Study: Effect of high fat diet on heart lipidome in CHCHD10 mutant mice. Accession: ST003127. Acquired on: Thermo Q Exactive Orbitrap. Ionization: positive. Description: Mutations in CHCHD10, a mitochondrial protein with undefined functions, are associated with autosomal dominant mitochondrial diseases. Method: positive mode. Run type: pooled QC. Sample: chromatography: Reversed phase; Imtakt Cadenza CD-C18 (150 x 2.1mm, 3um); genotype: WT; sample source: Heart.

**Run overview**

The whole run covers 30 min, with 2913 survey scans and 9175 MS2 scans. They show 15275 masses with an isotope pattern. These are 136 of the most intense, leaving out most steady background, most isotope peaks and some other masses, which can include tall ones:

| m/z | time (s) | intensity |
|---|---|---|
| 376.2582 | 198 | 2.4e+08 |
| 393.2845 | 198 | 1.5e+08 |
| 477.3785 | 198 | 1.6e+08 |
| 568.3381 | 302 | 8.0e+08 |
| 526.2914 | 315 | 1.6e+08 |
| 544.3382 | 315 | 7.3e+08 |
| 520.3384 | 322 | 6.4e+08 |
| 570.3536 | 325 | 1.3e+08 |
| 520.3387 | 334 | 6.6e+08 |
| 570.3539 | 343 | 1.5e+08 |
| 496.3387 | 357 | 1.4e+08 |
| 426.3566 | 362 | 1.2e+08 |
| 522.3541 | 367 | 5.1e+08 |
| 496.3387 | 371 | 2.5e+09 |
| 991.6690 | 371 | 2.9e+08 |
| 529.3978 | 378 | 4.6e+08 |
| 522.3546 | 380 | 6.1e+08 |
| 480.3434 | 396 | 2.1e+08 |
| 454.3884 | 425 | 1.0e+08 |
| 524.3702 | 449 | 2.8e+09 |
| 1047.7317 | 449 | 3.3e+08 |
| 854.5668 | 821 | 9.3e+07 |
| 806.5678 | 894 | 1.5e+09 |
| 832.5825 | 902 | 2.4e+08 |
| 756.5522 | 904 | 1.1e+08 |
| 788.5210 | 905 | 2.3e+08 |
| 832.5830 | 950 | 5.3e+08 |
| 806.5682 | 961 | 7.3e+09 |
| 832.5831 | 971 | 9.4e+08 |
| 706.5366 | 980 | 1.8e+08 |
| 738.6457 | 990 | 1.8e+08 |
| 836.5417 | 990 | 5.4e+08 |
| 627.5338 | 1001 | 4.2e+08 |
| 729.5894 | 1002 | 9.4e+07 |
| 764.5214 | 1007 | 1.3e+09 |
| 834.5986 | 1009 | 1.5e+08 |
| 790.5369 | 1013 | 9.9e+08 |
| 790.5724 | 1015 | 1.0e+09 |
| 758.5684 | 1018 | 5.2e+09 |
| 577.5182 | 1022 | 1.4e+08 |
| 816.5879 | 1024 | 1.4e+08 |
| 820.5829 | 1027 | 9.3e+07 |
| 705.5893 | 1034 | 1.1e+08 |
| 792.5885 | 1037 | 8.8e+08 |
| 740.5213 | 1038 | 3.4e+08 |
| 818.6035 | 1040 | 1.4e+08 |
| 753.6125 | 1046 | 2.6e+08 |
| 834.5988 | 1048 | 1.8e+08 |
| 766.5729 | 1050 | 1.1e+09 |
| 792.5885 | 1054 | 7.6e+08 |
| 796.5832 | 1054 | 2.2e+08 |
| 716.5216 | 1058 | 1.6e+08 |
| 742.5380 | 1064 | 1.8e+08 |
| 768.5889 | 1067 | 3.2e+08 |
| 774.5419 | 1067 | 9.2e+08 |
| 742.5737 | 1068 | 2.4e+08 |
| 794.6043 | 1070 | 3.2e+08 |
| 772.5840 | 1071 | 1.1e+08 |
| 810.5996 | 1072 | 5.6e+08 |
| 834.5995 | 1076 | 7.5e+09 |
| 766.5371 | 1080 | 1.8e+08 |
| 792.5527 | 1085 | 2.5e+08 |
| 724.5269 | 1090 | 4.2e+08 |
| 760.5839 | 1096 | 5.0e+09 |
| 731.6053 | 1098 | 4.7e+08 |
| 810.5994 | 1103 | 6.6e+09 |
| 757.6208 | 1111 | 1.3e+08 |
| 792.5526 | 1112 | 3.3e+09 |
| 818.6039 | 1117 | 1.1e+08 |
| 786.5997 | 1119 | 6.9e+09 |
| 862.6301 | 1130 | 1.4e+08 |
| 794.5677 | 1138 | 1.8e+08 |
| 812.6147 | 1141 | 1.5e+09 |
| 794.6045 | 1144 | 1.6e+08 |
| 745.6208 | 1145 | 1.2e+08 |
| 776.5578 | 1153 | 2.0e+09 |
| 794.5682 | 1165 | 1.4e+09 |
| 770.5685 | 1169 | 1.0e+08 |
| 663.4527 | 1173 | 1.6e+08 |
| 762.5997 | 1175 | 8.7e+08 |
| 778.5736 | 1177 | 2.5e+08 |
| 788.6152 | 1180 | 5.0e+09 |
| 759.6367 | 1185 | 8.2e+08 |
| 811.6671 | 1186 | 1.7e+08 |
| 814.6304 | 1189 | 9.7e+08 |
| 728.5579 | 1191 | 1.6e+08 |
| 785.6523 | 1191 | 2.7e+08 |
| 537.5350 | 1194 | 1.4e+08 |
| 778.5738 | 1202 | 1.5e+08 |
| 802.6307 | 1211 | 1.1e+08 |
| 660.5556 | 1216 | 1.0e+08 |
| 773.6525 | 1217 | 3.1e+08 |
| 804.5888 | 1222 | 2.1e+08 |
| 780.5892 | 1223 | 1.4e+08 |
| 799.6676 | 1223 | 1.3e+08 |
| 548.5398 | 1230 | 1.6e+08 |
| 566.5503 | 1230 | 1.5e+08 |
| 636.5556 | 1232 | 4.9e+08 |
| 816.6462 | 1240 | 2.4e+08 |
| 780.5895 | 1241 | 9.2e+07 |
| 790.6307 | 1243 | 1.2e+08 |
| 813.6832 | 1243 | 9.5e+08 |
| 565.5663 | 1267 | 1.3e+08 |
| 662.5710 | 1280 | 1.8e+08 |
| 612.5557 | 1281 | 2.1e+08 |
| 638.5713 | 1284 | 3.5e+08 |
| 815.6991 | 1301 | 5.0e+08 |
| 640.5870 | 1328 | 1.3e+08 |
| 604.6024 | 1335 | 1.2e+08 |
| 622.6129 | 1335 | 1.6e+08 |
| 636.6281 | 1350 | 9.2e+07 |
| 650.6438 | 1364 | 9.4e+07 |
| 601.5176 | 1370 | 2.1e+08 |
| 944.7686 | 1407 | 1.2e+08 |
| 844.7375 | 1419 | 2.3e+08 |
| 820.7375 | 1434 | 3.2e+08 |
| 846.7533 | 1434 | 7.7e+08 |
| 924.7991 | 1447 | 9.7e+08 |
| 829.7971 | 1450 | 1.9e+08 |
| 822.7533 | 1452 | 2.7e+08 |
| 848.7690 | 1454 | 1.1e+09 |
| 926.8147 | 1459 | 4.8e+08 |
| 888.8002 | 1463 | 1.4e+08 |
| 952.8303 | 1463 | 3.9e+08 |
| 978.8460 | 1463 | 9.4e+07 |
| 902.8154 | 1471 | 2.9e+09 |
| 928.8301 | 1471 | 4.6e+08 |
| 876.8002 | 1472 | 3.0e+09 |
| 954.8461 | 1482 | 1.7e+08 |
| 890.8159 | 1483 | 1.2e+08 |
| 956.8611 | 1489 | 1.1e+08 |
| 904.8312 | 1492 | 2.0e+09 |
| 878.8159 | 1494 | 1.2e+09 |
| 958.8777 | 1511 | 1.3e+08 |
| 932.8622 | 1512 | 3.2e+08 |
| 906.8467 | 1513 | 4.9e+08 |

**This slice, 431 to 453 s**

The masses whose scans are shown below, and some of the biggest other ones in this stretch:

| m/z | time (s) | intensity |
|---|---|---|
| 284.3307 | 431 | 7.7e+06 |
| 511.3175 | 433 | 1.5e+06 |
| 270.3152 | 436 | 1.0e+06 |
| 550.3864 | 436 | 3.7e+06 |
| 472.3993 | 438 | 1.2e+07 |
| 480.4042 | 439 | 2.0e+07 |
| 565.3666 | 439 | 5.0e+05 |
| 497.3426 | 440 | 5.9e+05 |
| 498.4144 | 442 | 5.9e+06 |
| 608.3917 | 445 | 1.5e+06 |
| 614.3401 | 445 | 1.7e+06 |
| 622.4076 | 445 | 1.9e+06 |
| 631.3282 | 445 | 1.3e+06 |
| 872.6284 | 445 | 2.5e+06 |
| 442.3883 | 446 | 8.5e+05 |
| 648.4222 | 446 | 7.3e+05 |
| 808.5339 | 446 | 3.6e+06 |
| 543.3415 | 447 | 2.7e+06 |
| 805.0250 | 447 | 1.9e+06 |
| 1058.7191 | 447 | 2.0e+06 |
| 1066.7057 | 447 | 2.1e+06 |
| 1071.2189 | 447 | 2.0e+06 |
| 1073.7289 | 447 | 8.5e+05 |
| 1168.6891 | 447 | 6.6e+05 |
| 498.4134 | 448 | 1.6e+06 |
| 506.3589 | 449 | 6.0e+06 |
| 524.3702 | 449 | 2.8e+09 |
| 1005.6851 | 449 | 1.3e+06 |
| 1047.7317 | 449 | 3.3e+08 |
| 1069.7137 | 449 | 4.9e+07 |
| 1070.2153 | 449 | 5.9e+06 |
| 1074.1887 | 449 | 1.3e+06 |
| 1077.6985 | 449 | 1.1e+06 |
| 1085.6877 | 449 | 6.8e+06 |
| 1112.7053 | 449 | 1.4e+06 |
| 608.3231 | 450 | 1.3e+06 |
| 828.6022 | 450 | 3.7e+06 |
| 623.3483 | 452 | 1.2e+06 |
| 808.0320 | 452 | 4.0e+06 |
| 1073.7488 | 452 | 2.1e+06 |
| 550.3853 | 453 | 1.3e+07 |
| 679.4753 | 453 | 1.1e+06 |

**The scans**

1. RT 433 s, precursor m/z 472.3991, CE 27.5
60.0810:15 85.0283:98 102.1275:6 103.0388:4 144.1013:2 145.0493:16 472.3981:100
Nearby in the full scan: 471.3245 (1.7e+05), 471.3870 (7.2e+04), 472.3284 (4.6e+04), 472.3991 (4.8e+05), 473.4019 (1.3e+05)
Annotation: [M+H]+ of CAR 20:0;O, C27H53NO5 (rule-based lipid annotation). Only the carbons, unsaturation and extra oxygens of the chain are known.
Assigned peaks: 472.3981 = C27H54NO5+ (precursor) | 145.0493 = C6H9O4+ | 103.0388 = C4H7O3+ | 102.1275 = C6H16N+ | 85.0283 = C4H5O2+ | 60.0810 = C3H10N+

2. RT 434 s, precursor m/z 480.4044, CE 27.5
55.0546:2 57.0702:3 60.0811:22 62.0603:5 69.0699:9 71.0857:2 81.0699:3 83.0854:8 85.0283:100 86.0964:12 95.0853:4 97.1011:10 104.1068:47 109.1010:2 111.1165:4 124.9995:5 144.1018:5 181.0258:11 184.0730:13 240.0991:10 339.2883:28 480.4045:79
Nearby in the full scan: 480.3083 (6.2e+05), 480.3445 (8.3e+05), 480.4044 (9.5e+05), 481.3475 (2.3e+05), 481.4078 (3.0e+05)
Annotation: The ion is C29H54NO4+. (p = 0.98). Likely class: Fatty Acyls.
Assigned peaks: 480.4045 = C29H54NO4+ (precursor) | 339.2883 = C21H39O3+ loss of C8H15NO | 144.1018 = C7H14NO2+ | 111.1165 = C8H15+ | 104.1068 = C5H14NO+ | 97.1011 = C7H13+ | 95.0853 = C7H11+ | 86.0964 = C5H12N+ | 85.0283 = C4H5O2+ | 83.0854 = C6H11+ | 69.0699 = C5H9+ | 62.0603 = C2H8NO+ | 60.0811 = C3H10N+

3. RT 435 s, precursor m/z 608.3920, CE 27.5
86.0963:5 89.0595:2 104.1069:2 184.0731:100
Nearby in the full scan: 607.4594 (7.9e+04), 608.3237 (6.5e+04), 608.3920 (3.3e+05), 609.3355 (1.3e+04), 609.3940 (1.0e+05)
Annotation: The ion is C30H59NO9P+. (p = 0.96). Likely class: Glycerophospholipids.
Assigned peaks: 86.0963 = C5H12N+

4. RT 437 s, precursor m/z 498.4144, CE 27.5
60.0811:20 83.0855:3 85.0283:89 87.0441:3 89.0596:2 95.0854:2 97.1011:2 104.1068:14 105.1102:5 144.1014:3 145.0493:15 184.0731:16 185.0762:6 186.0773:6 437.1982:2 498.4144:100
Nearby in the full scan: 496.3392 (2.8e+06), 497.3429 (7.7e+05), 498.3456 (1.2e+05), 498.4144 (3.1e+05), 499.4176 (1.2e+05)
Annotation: Fragments are those of a acylcarnitine. Mass fits CAR 22:1;O, C29H55NO5, as [M+H]+. The places of the oxygens and of any double bond are not determined.
Assigned peaks: 498.4144 = C29H56NO5+ (precursor) | 145.0493 = C6H9O4+ | 104.1068 = C5H14NO+ | 85.0283 = C4H5O2+ | 60.0811 = C3H10N+

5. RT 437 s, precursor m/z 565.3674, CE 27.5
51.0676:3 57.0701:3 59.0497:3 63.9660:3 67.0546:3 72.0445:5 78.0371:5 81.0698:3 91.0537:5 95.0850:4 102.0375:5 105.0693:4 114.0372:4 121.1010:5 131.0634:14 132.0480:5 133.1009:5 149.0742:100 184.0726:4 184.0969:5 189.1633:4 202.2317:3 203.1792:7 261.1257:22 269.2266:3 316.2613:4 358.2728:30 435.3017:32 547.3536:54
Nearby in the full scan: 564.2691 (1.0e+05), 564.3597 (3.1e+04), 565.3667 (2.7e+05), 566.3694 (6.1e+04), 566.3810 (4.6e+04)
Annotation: Ion C31H53N2O5S+, likely [M+H]+ of C31H52N2O5S; structure open. (p = 0.96). Likely class: Fatty Acyls.
Ranked candidates for C31H52N2O5S [M+H]+: 0.15 CCCCCC=CCC=CCC=CCC=CCCCC(=O)SCCNC(=O)CCNC(=O)C(O)C(C)(C)CO (in silico) | 0.85 other
Assigned peaks: 547.3536 = C31H51N2O4S+ loss of H2O | 358.2728 = C23H36NO2+ | 261.1257 = C11H21N2O3S+ | 203.1792 = C15H23+ | 189.1633 = C14H21+ | 184.0969 = C9H14NO3+ | 149.0742 = C5H13N2OS+ | 133.1009 = C10H13+ | 132.0480 = C5H10NOS+ | 131.0634 = C5H11N2S+ | 121.1010 = C9H13+ | 114.0372 = C5H8NS+ | 102.0375 = C4H8NS+ | 91.0537 = C7H7+ | 78.0371 = C2H8NS+ | 72.0445 = C3H6NO+

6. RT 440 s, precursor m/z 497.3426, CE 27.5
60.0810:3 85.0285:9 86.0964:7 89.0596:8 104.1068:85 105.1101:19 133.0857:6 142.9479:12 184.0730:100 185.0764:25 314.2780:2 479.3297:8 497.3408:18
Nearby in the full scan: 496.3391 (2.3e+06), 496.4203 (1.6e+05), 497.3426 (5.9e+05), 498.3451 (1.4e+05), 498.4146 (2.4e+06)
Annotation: The ion is C24H51NO7P+. (p = 0.97) Likely class: Glycerophospholipids. The selected precursor is its M+1 isotope peak.

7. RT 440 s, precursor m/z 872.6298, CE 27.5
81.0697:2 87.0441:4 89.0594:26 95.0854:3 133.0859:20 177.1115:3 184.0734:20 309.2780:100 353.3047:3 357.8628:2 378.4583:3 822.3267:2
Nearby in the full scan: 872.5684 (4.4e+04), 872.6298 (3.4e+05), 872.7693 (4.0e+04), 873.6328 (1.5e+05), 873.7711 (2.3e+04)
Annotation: Ion C44H90NO15+, likely [M+NH4]+ of C44H86O15; structure open. (p = 0.91).
Ranked candidates for C44H86O15 [M+NH4]+: 0.20 CCCCCCCCC=CCCCCCCCC(=O)OCCOCCOCCOCCOCCOCCOCCOCCOCCOCCOCCOCCOCCO (in silico) | 0.80 other
Assigned peaks: 309.2780 = C20H37O2+ | 133.0859 = C6H13O3+ | 89.0594 = C4H9O2+

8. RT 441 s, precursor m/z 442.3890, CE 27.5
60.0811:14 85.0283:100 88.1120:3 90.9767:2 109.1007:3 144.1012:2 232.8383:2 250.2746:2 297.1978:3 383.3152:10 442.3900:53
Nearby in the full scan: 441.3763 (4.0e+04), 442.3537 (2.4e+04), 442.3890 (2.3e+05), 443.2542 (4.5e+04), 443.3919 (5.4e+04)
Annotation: CAR 19:0, C26H51NO4, [M+H]+; acylcarnitine by its class-specific fragments.
Assigned peaks: 442.3900 = C26H52NO4+ (precursor) | 383.3152 = C23H43O4+ loss of C3H9N | 85.0283 = C4H5O2+ | 60.0811 = C3H10N+

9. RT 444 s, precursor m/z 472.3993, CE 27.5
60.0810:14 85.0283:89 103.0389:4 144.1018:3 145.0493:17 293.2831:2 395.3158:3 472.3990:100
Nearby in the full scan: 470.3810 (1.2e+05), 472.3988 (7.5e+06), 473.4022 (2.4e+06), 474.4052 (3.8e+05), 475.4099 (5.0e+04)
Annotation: CAR 20:0;O, C27H53NO5, [M+H]+; acylcarnitine by its class-specific fragments. The places of the oxygens and of any double bond are not determined.
Assigned peaks: 472.3990 = C27H54NO5+ (precursor) | 145.0493 = C6H9O4+ | 103.0389 = C4H7O3+ | 85.0283 = C4H5O2+ | 60.0810 = C3H10N+

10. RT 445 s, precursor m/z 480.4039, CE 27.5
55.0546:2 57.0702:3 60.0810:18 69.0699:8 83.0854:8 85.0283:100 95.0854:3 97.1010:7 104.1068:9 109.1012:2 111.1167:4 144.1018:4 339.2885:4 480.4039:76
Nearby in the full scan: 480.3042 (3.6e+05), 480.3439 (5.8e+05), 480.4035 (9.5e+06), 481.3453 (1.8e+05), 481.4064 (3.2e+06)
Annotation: The ion is C29H54NO4+. (p = 1.00). Likely class: Fatty Acyls.
Assigned peaks: 480.4039 = C29H54NO4+ (precursor) | 339.2885 = C21H39O3+ loss of C8H15NO | 144.1018 = C7H14NO2+ | 104.1068 = C5H14NO+ | 97.1010 = C7H13+ | 85.0283 = C4H5O2+ | 83.0854 = C6H11+ | 69.0699 = C5H9+ | 60.0810 = C3H10N+

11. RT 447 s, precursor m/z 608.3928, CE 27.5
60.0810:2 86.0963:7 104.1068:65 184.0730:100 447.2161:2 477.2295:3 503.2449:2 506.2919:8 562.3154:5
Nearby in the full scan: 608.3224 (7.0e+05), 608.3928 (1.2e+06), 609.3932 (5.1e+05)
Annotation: The ion is C30H59NO9P+. (p = 0.96). Likely class: Glycerophospholipids.
Assigned peaks: 104.1068 = C5H14NO+ | 86.0963 = C5H12N+

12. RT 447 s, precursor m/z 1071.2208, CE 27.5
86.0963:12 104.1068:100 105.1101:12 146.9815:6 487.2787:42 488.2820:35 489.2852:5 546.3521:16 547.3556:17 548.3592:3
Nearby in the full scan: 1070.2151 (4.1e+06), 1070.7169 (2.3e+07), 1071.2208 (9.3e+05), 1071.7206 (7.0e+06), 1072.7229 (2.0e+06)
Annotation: Small ions: 104.1068 C5H14NO+, 86.0963 C5H12N+. No formula scored well. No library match. The spectrum may be mixed.

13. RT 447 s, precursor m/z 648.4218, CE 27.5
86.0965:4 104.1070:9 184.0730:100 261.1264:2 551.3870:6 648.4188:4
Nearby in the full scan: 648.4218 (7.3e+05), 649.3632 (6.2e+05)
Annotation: Ion formula probably C33H63NO9P+.
Assigned peaks: 648.4188 = C33H63NO9P+ (precursor) | 551.3870 = C32H56O5P+ | 104.1070 = C5H14NO+

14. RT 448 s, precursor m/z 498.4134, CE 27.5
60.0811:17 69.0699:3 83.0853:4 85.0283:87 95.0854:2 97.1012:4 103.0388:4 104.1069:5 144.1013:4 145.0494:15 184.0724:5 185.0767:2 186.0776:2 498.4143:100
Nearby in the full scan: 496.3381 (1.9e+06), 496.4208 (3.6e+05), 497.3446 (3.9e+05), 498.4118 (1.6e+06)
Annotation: Lipid: CAR 22:1;O (C29H55NO5, [M+H]+).
Assigned peaks: 498.4143 = C29H56NO5+ (precursor) | 145.0494 = C6H9O4+ | 144.1013 = C7H14NO2+ | 104.1069 = C5H14NO+ | 103.0388 = C4H7O3+ | 97.1012 = C7H13+ | 85.0283 = C4H5O2+ | 83.0853 = C6H11+ | 60.0811 = C3H10N+

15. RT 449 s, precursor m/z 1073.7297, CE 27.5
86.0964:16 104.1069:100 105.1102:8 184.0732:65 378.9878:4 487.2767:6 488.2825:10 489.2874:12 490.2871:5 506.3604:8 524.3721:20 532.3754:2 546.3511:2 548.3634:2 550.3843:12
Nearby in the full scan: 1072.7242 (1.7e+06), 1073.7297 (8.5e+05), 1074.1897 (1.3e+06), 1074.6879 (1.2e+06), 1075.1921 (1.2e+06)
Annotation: Small ions: 104.1069 C5H14NO+, 86.0964 C5H12N+. No formula scored well. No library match. The spectrum may be mixed.

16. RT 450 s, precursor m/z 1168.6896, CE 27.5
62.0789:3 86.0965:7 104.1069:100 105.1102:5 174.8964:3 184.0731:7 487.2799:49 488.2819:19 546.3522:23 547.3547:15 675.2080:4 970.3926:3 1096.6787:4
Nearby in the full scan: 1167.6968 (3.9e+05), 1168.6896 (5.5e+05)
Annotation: Small ions: 104.1069 C5H14NO+, 86.0965 C5H12N+. No formula scored well. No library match.

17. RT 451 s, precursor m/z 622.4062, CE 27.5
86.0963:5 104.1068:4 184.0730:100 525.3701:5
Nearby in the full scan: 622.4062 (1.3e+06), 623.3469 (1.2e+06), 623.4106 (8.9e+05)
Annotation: Ion C31H61NO9P+, likely [M]+ of C31H61NO9P; structure open. (p = 0.93). Likely class: Glycerophospholipids.
Assigned peaks: 525.3701 = C30H54O5P+ | 104.1068 = C5H14NO+ | 86.0963 = C5H12N+

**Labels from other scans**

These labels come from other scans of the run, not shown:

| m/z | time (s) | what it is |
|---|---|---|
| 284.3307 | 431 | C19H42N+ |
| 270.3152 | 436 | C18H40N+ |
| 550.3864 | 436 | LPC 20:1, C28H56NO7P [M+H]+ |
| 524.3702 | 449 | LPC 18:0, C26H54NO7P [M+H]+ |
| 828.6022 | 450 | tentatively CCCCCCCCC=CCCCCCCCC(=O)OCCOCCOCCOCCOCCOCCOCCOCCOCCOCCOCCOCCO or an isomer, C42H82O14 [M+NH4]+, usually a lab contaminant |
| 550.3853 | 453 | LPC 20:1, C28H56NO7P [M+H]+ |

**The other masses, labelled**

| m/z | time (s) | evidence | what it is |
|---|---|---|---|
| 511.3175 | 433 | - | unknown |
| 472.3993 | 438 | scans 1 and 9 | CAR 20:0;O, C27H53NO5 [M+H]+ |
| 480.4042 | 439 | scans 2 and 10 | C29H54NO4+ |
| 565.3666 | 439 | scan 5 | probably C31H52N2O5S [M+H]+ |
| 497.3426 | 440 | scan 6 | perhaps an isotope peak of C24H51NO7P+ |
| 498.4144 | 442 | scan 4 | CAR 22:1;O, C29H55NO5 [M+H]+ |
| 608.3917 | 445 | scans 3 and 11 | C30H59NO9P+ |
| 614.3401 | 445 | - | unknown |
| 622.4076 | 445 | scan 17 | probably C31H61NO9P [M]+ |
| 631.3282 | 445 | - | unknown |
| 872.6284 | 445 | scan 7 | probably C44H86O15 [M+NH4]+ |
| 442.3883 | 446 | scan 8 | CAR 19:0, C26H51NO4 [M+H]+ |
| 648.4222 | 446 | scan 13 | tentatively C33H63NO9P+ |
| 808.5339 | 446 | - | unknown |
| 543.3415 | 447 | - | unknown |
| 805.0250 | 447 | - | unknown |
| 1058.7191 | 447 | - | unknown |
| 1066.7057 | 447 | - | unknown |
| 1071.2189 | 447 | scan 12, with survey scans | probably an isotope peak of 1070.2153 |
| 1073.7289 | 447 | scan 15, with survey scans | probably an isotope peak of 1069.7137 |
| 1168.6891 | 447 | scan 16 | unknown |
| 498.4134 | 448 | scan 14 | CAR 22:1;O, C29H55NO5 [M+H]+ |
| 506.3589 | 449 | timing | probably [M+H-H2O]+ of the molecule that gives 524.3702 (LPC 18:0) |
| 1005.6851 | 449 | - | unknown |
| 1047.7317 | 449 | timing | probably [2M+H]+ of the molecule that gives 524.3702 (LPC 18:0) |
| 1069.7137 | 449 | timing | probably [2M+Na]+ of the molecule that gives 524.3702 (LPC 18:0) |
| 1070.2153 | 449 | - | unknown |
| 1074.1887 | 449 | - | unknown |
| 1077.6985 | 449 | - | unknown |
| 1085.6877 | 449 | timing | probably [2M+K]+ of the molecule that gives 524.3702 (LPC 18:0) |
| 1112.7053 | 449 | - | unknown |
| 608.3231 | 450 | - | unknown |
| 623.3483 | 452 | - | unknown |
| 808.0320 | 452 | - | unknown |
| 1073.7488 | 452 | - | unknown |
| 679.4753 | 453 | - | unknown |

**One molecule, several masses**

- At 449 s, 5 masses probably come from one molecule, LPC 18:0 (C26H54NO7P): 524.3702 [M+H]+, 506.3589 [M+H-H2O]+, 1047.7317 [2M+H]+, 1069.7137 [2M+Na]+ and 1085.6877 [2M+K]+.